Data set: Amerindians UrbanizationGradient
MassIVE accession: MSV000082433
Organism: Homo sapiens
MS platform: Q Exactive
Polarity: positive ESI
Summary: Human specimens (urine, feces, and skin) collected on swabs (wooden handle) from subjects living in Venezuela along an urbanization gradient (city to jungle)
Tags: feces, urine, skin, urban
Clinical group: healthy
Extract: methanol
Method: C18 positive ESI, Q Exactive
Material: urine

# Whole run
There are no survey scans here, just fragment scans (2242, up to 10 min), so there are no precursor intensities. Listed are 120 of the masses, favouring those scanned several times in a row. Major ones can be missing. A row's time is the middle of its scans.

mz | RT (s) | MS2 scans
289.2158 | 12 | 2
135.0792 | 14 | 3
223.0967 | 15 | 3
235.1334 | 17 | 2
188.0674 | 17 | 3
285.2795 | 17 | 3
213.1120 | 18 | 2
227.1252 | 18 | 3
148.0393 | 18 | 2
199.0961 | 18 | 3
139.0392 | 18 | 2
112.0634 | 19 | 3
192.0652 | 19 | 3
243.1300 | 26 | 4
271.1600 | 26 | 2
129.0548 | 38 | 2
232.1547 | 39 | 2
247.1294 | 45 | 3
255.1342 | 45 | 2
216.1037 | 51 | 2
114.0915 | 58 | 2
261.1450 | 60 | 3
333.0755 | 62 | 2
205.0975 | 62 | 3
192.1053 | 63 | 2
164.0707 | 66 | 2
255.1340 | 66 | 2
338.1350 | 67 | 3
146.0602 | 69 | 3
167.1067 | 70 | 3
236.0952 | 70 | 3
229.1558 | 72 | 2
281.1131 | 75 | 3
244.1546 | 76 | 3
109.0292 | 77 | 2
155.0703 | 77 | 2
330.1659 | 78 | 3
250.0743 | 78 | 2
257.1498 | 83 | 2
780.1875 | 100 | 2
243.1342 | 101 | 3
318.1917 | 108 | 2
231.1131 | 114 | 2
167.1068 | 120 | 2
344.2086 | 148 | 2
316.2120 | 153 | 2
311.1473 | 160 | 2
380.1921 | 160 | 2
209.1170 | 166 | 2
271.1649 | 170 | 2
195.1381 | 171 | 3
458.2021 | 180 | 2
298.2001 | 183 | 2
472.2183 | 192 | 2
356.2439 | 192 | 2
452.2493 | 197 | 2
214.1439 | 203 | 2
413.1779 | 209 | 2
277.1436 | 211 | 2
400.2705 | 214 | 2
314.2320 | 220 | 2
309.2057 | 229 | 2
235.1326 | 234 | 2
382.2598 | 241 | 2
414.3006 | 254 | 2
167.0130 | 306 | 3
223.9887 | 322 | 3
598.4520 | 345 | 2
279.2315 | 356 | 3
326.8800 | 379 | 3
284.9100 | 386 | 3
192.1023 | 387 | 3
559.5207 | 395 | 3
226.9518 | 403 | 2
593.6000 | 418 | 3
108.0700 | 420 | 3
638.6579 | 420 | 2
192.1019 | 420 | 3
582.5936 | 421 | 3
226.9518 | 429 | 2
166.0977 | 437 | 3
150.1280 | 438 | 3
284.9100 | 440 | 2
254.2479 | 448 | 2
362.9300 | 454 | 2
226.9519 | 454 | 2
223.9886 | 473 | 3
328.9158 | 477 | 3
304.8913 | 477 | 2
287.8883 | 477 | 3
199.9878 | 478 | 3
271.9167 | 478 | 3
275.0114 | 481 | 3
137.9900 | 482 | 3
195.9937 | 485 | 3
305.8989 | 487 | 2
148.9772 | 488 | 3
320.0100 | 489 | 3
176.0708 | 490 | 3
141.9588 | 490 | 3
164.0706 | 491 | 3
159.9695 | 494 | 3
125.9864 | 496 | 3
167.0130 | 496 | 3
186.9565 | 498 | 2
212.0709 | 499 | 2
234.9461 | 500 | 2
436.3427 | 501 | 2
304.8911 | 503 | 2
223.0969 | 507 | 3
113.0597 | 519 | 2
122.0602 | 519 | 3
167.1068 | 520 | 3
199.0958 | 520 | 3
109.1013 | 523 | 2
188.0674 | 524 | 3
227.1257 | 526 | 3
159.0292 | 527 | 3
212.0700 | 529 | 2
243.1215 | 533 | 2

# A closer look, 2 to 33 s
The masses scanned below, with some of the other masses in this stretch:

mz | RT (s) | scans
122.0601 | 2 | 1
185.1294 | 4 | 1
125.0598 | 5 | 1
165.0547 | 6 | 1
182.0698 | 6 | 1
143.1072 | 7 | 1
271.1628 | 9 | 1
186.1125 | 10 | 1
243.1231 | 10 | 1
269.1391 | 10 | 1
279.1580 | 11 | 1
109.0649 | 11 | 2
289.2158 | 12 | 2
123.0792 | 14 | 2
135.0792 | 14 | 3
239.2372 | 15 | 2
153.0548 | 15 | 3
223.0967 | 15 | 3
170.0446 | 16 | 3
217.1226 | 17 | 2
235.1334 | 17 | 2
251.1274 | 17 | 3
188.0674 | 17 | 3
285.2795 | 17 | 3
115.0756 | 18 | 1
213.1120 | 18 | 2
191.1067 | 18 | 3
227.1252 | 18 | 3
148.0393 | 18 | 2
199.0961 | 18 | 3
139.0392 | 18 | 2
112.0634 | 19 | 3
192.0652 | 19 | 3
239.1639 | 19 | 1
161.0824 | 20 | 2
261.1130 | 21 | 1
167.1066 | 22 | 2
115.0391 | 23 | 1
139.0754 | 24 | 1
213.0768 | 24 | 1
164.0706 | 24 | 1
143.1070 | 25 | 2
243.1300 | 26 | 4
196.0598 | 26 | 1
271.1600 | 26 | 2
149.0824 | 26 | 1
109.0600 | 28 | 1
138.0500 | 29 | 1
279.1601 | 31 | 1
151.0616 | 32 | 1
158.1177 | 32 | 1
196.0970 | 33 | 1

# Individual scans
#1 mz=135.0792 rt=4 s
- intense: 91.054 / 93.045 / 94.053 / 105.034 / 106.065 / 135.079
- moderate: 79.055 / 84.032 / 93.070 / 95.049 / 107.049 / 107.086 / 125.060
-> Low-mass fragments fit 107.086 C8H11+, 106.065 C7H8N+, 93.070 C7H9+, 93.045 C5H5N2+, 91.054 C7H7+, 79.055 C6H7+. No formula scored well. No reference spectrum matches.

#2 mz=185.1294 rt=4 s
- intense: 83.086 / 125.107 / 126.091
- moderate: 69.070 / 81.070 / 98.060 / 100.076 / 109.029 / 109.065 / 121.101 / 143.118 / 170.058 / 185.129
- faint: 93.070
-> C9H17N2O2+; most likely C9H16N2O2 as [M+H]+. No structure assigned.
Possible structures for C9H16N2O2 [M+H]+ (probability): N-[3-(2-oxopyrrolidin-1-yl)propyl]acetamide, CC(=O)NCCCN1CCCC1=O: 0.36; something else: 0.64
Assigned peaks: 69.070 C5H9+; 81.070 C6H9+; 83.086 C6H11+; 93.070 C7H9+; 98.060 C5H8NO+; 100.076 C5H10NO+; 109.065 C7H9O+; 125.107 C7H13N2+; 126.091 C7H12NO+; 143.118 C7H15N2O+; 185.129 precursor

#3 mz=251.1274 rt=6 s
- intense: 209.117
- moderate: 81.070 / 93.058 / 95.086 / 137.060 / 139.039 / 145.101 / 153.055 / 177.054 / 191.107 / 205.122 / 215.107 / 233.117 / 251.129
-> Probably not a sample metabolite as such: magnesium adduct ion, MgC14H17N3+.

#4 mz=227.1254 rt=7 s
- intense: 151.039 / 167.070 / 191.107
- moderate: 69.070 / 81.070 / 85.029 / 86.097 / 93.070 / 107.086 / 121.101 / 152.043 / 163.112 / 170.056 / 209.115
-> Precursor loses H2O to 209.115. Low-mass fragments fit 86.097 C5H12N+, 69.070 C5H9+. No formula scored well. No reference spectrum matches.

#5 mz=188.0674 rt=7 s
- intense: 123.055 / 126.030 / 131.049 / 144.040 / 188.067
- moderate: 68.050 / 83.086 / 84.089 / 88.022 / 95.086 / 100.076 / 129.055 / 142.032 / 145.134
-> Composition C6H10N3O4+; not identified further.

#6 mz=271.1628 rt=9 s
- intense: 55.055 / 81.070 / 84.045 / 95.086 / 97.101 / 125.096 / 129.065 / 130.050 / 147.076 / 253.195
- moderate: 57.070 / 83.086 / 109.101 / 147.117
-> Tentative composition C13H23N2O4+.
Assigned peaks: 55.055 C4H7+; 57.070 C4H9+; 81.070 C6H9+; 83.086 C6H11+; 84.045 C4H6NO+; 95.086 C7H11+; 97.101 C7H13+; 109.101 C8H13+; 125.096 C8H13O+; 129.065 C5H9N2O2+; 130.050 C5H8NO3+; 147.076 C5H11N2O3+; 147.117 C11H15+

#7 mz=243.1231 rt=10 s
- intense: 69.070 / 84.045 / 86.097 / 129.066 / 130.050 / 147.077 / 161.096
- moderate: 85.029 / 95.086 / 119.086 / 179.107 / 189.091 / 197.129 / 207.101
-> Precursor loses 2 H2O to 207.101, 3 H2O to 189.091, CH2O2 + H2O to 179.107. Low-mass fragments fit 119.086 C9H11+, 95.086 C7H11+, 86.097 C5H12N+, 85.029 C4H5O2+, 84.045 C4H6NO+, 69.070 C5H9+. No formula scored well. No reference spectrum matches.

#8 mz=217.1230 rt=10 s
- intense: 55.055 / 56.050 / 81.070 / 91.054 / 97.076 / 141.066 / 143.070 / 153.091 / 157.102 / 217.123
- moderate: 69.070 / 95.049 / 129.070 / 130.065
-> Tentative composition C14H17O2+. This scan alone may not settle the call.
Assigned peaks: 55.055 C4H7+; 69.070 C5H9+; 81.070 C6H9+; 91.054 C7H7+; 95.049 C6H7O+; 129.070 C10H9+; 153.091 C9H13O2+; 157.102 C12H13+; 217.123 precursor

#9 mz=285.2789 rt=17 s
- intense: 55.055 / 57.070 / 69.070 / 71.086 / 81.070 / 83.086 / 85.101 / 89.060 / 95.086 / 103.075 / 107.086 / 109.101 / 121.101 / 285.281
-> [M+H]+ of C18H36O2; probably stearic acid, CCCCCCCCCCCCCCCCCC(=O)O or a near isomer.
Possible structures for C18H36O2 [M+H]+ (probability): stearic acid, CCCCCCCCCCCCCCCCCC(=O)O: 0.27; ethyl hexadecanoate, CCCCCCCCCCCCCCCC(=O)OCC: 0.06; something else: 0.67
Assigned peaks: 55.055 C4H7+; 57.070 C4H9+; 69.070 C5H9+; 71.086 C5H11+; 81.070 C6H9+; 83.086 C6H11+; 85.101 C6H13+; 95.086 C7H11+; 103.075 C5H11O2+; 107.086 C8H11+; 109.101 C8H13+; 121.101 C9H13+; 285.281 precursor

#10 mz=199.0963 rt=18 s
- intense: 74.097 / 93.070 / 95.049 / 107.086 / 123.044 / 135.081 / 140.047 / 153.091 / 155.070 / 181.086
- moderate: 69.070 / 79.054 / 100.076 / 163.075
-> C10H15O4+; most likely C10H14O4 as [M+H]+. No structure assigned.
Assigned peaks: 69.070 C5H9+; 79.054 C6H7+; 93.070 C7H9+; 95.049 C6H7O+; 107.086 C8H11+; 123.044 C7H7O2+; 135.081 C9H11O+; 140.047 C7H8O3+•; 153.091 C9H13O2+; 155.070 C8H11O3+; 163.075 C10H11O2+; 181.086 C10H13O3+

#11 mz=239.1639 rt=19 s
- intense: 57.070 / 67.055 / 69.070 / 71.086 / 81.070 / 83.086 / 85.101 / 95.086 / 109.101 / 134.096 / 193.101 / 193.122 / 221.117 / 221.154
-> Precursor loses H2O to 221.154, C2H6O to 193.122. Low-mass fragments fit 109.101 C8H13+, 95.086 C7H11+, 85.101 C6H13+, 83.086 C6H11+, 81.070 C6H9+, 71.086 C5H11+, 69.070 C5H9+, 67.055 C5H7+, 57.070 C4H9+. No formula scored well. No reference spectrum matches.

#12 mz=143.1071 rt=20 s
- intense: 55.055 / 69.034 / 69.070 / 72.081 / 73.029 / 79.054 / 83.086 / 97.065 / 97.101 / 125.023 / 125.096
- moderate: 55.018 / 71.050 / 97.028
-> C8H15O2+; most likely C8H14O2 as [M+H]+. No structure assigned.
Assigned peaks: 55.018 C3H3O+; 55.055 C4H7+; 69.034 C4H5O+; 69.070 C5H9+; 71.050 C4H7O+; 73.029 C3H5O2+; 79.054 C6H7+; 83.086 C6H11+; 97.065 C6H9O+; 97.101 C7H13+; 125.096 C8H13O+

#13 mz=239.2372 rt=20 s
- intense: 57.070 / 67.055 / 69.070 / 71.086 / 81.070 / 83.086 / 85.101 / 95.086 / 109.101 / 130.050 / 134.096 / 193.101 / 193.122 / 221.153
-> Composition C16H31O+; not identified further.

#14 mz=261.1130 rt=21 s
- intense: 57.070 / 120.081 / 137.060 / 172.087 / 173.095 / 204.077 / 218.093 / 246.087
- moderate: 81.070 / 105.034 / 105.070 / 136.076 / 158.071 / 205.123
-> Low-mass fragments fit 136.076 C8H10NO+, 120.081 C8H10N+, 105.070 C8H9+, 81.070 C6H9+, 57.070 C4H9+. No formula scored well. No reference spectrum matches.

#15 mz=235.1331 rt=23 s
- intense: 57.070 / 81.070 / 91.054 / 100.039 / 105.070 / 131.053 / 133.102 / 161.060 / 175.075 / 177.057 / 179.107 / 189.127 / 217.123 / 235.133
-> Precursor loses H2O to 217.123, CH2O2 to 189.127. Low-mass fragments fit 133.102 C10H13+, 105.070 C8H9+, 91.054 C7H7+, 81.070 C6H9+, 57.070 C4H9+. No formula scored well. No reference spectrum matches.

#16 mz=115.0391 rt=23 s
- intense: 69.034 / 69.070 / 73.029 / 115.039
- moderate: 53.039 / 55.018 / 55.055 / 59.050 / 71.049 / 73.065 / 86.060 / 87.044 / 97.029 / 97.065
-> C5H7O3+; most likely C5H6O3 as [M+H]+. No structure assigned.
Possible structures for C5H6O3 [M+H]+ (probability): CC1=C(O)C(=O)CO1: 0.13; 2,3,4-Pentanetrione, CC(=O)C(=O)C(C)=O: 0.04; something else: 0.83
Assigned peaks: 53.039 C4H5+; 55.018 C3H3O+; 59.050 C3H7O+; 69.034 C4H5O+; 71.049 C4H7O+; 73.029 C3H5O2+; 87.044 C4H7O2+; 97.029 C5H5O2+; 115.039 precursor

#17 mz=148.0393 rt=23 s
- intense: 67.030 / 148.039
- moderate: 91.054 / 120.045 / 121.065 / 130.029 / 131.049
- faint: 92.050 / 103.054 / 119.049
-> Composition C8H6NO2+; not identified further.

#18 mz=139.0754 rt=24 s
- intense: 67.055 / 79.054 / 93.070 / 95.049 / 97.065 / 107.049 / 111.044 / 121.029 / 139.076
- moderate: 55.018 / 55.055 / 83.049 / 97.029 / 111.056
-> C8H11O2+; most likely C8H10O2 as [M+H]+. No structure assigned.
Assigned peaks: 55.018 C3H3O+; 55.055 C4H7+; 67.055 C5H7+; 79.054 C6H7+; 83.049 C5H7O+; 93.070 C7H9+; 95.049 C6H7O+; 97.029 C5H5O2+; 97.065 C6H9O+; 107.049 C7H7O+; 111.044 C6H7O2+; 139.076 precursor

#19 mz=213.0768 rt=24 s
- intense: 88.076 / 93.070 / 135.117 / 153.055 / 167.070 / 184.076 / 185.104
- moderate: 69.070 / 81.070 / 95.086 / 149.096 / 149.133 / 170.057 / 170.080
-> C10H13O5+; most likely C10H12O5 as [M+H]+. No structure assigned. This scan alone may not settle the call.
Assigned peaks: 69.070 C5H9+; 81.070 C6H9+; 93.070 C7H9+; 95.086 C7H11+; 153.055 C8H9O3+; 167.070 C9H11O3+; 170.057 C8H10O4+•

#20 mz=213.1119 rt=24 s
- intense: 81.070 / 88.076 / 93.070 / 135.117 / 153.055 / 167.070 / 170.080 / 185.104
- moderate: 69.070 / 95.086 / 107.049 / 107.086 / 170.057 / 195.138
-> C11H17O4+; most likely C11H16O4 as [M+H]+. No structure assigned.
Assigned peaks: 69.070 C5H9+; 81.070 C6H9+; 93.070 C7H9+; 95.086 C7H11+; 107.049 C7H7O+; 107.086 C8H11+; 135.117 C10H15+; 153.055 C8H9O3+; 167.070 C9H11O3+; 170.057 C8H10O4+•

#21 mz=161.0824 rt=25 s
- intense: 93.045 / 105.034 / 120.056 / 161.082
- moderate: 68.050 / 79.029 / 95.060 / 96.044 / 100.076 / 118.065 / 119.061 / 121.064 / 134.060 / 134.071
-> Tentative composition C8H9N4+.

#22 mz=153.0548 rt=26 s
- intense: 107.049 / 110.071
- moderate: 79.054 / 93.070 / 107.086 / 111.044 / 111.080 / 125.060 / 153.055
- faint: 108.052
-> C8H9O3+; most likely C8H8O3 as [M+H]+. No structure assigned.
Possible structures for C8H8O3 [M+H]+ (probability): 4-hydroxyphenylacetic acid, O=C(O)Cc1ccc(O)cc1: 0.06; 3-Hydroxyphenylacetic acid, O=C(O)Cc1cccc(O)c1: 0.06; 2,4'-dihydroxyacetophenone, O=C(CO)c1ccc(O)cc1: 0.04; something else: 0.84
Assigned peaks: 79.054 C6H7+; 107.049 C7H7O+; 111.044 C6H7O2+; 125.060 C7H9O2+; 153.055 precursor

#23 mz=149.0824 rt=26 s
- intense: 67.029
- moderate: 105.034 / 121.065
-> Tentative composition C7H9N4+. Another ion of the same compound would help confirm this.
Assigned peaks: 67.029 C3H3N2+

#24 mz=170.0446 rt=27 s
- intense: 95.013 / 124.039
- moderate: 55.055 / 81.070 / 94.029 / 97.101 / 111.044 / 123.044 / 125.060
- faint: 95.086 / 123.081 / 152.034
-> [M+H]+ of C7H7NO4; probably N-(2-furoyl)glycine, O=C(O)CNC(=O)c1ccco1 or a near isomer.
Possible structures for C7H7NO4 [M+H]+ (probability): N-(2-furoyl)glycine, O=C(O)CNC(=O)c1ccco1: 0.41; something else: 0.59
Assigned peaks: 55.055 C4H7+; 94.029 C5H4NO+; 95.013 C5H3O2+; 111.044 C6H7O2+; 124.039 C6H6NO2+; 152.034 C7H6NO3+

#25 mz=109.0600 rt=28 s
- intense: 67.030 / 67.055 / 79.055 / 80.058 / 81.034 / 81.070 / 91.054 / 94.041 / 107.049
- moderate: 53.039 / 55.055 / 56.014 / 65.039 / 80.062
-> No formula scored well. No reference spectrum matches.

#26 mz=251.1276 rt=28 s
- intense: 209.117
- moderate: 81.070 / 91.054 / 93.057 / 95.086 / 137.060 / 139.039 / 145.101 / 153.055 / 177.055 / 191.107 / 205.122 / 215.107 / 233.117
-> Probably not a sample metabolite as such: magnesium adduct ion, MgC14H17N3+.

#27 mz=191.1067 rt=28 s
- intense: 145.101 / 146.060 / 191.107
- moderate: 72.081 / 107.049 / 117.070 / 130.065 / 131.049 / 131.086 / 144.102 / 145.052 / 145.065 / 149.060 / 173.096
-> Composition C12H15O2+; not identified further.

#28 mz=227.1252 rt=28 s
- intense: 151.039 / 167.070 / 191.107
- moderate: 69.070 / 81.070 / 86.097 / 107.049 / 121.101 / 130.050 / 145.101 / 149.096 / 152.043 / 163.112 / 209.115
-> Precursor loses H2O to 209.115. Low-mass fragments fit 86.097 C5H12N+, 69.070 C5H9+. No formula scored well. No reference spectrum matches.

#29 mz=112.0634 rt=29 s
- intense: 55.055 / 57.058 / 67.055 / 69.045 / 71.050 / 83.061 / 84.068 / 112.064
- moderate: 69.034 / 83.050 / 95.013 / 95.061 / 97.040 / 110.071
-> Precursor loses CO to 84.068. Low-mass fragments fit 97.040 C4H5N2O+, 95.061 C5H7N2+, 83.061 C4H7N2+, 83.050 C5H7O+, 71.050 C4H7O+, 69.045 C3H5N2+, 69.034 C4H5O+, 67.055 C5H7+, 55.055 C4H7+. No formula scored well. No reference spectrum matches.

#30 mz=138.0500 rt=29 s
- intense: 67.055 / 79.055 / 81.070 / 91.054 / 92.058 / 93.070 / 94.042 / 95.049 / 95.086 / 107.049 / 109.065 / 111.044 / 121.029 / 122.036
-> Low-mass fragments fit 93.070 C7H9+, 91.054 C7H7+, 79.055 C6H7+, 67.055 C5H7+. No formula scored well. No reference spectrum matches.

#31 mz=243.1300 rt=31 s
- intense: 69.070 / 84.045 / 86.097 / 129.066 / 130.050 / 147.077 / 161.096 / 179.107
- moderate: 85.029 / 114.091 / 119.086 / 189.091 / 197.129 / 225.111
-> Low-mass fragments fit 147.077 C5H11N2O3+, 86.097 C5H12N+, 69.070 C5H9+. No formula scored well. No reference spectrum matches.

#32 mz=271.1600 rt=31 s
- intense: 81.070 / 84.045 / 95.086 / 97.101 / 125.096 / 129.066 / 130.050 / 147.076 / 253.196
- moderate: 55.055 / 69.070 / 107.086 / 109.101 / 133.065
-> Low-mass fragments fit 84.045 C4H6NO+, 69.070 C5H9+, 55.055 C4H7+. No formula scored well. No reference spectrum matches.

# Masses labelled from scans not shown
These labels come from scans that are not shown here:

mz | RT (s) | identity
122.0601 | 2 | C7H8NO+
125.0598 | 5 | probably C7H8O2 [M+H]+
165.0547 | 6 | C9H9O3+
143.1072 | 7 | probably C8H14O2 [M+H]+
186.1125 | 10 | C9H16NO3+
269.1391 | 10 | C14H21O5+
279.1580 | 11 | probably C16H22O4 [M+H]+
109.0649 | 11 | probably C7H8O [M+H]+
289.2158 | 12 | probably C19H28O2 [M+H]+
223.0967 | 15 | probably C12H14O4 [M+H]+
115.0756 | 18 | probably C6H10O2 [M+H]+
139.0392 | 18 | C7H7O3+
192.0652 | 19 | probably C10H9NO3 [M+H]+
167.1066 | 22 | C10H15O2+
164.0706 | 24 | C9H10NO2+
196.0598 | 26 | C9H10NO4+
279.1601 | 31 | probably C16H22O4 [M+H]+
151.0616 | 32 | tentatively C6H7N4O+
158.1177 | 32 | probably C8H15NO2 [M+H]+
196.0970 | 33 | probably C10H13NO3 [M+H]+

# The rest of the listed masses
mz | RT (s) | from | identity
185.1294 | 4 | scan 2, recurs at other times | probably C9H16N2O2 [M+H]+ (perhaps background, or a peak's tail)
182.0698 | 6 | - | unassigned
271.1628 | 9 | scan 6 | tentatively C13H23N2O4+
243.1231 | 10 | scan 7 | unassigned
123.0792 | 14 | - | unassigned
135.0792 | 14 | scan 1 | unassigned
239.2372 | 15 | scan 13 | probably C16H31O+
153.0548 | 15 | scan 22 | probably C8H8O3 [M+H]+
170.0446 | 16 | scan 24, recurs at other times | likely N-(2-furoyl)glycine or an isomer, C7H7NO4 [M+H]+ (perhaps background, or a peak's tail)
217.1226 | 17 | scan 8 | tentatively C14H17O2+
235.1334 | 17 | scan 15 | unassigned
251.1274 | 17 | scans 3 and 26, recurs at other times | probably a magnesium adduct ion (perhaps background, or a peak's tail)
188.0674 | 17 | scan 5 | probably C6H10N3O4+
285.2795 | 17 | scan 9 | likely stearic acid or an isomer, C18H36O2 [M+H]+
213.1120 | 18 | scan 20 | probably C11H16O4 [M+H]+
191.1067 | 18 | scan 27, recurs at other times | probably C12H15O2+ (perhaps background, or a peak's tail)
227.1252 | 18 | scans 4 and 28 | unassigned
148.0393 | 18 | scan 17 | probably C8H6NO2+
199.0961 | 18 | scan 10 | probably C10H14O4 [M+H]+
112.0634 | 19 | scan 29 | unassigned
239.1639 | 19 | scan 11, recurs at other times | unassigned (perhaps background, or a peak's tail)
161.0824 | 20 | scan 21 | tentatively C8H9N4+
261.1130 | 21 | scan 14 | unassigned
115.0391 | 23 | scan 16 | probably C5H6O3 [M+H]+
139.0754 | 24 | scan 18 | probably C8H10O2 [M+H]+
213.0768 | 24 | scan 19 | probably C10H12O5 [M+H]+
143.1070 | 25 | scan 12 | probably C8H14O2 [M+H]+
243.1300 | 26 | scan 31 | unassigned
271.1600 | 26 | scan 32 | unassigned
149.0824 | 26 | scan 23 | tentatively C7H9N4+
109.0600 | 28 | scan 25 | unassigned
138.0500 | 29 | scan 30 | unassigned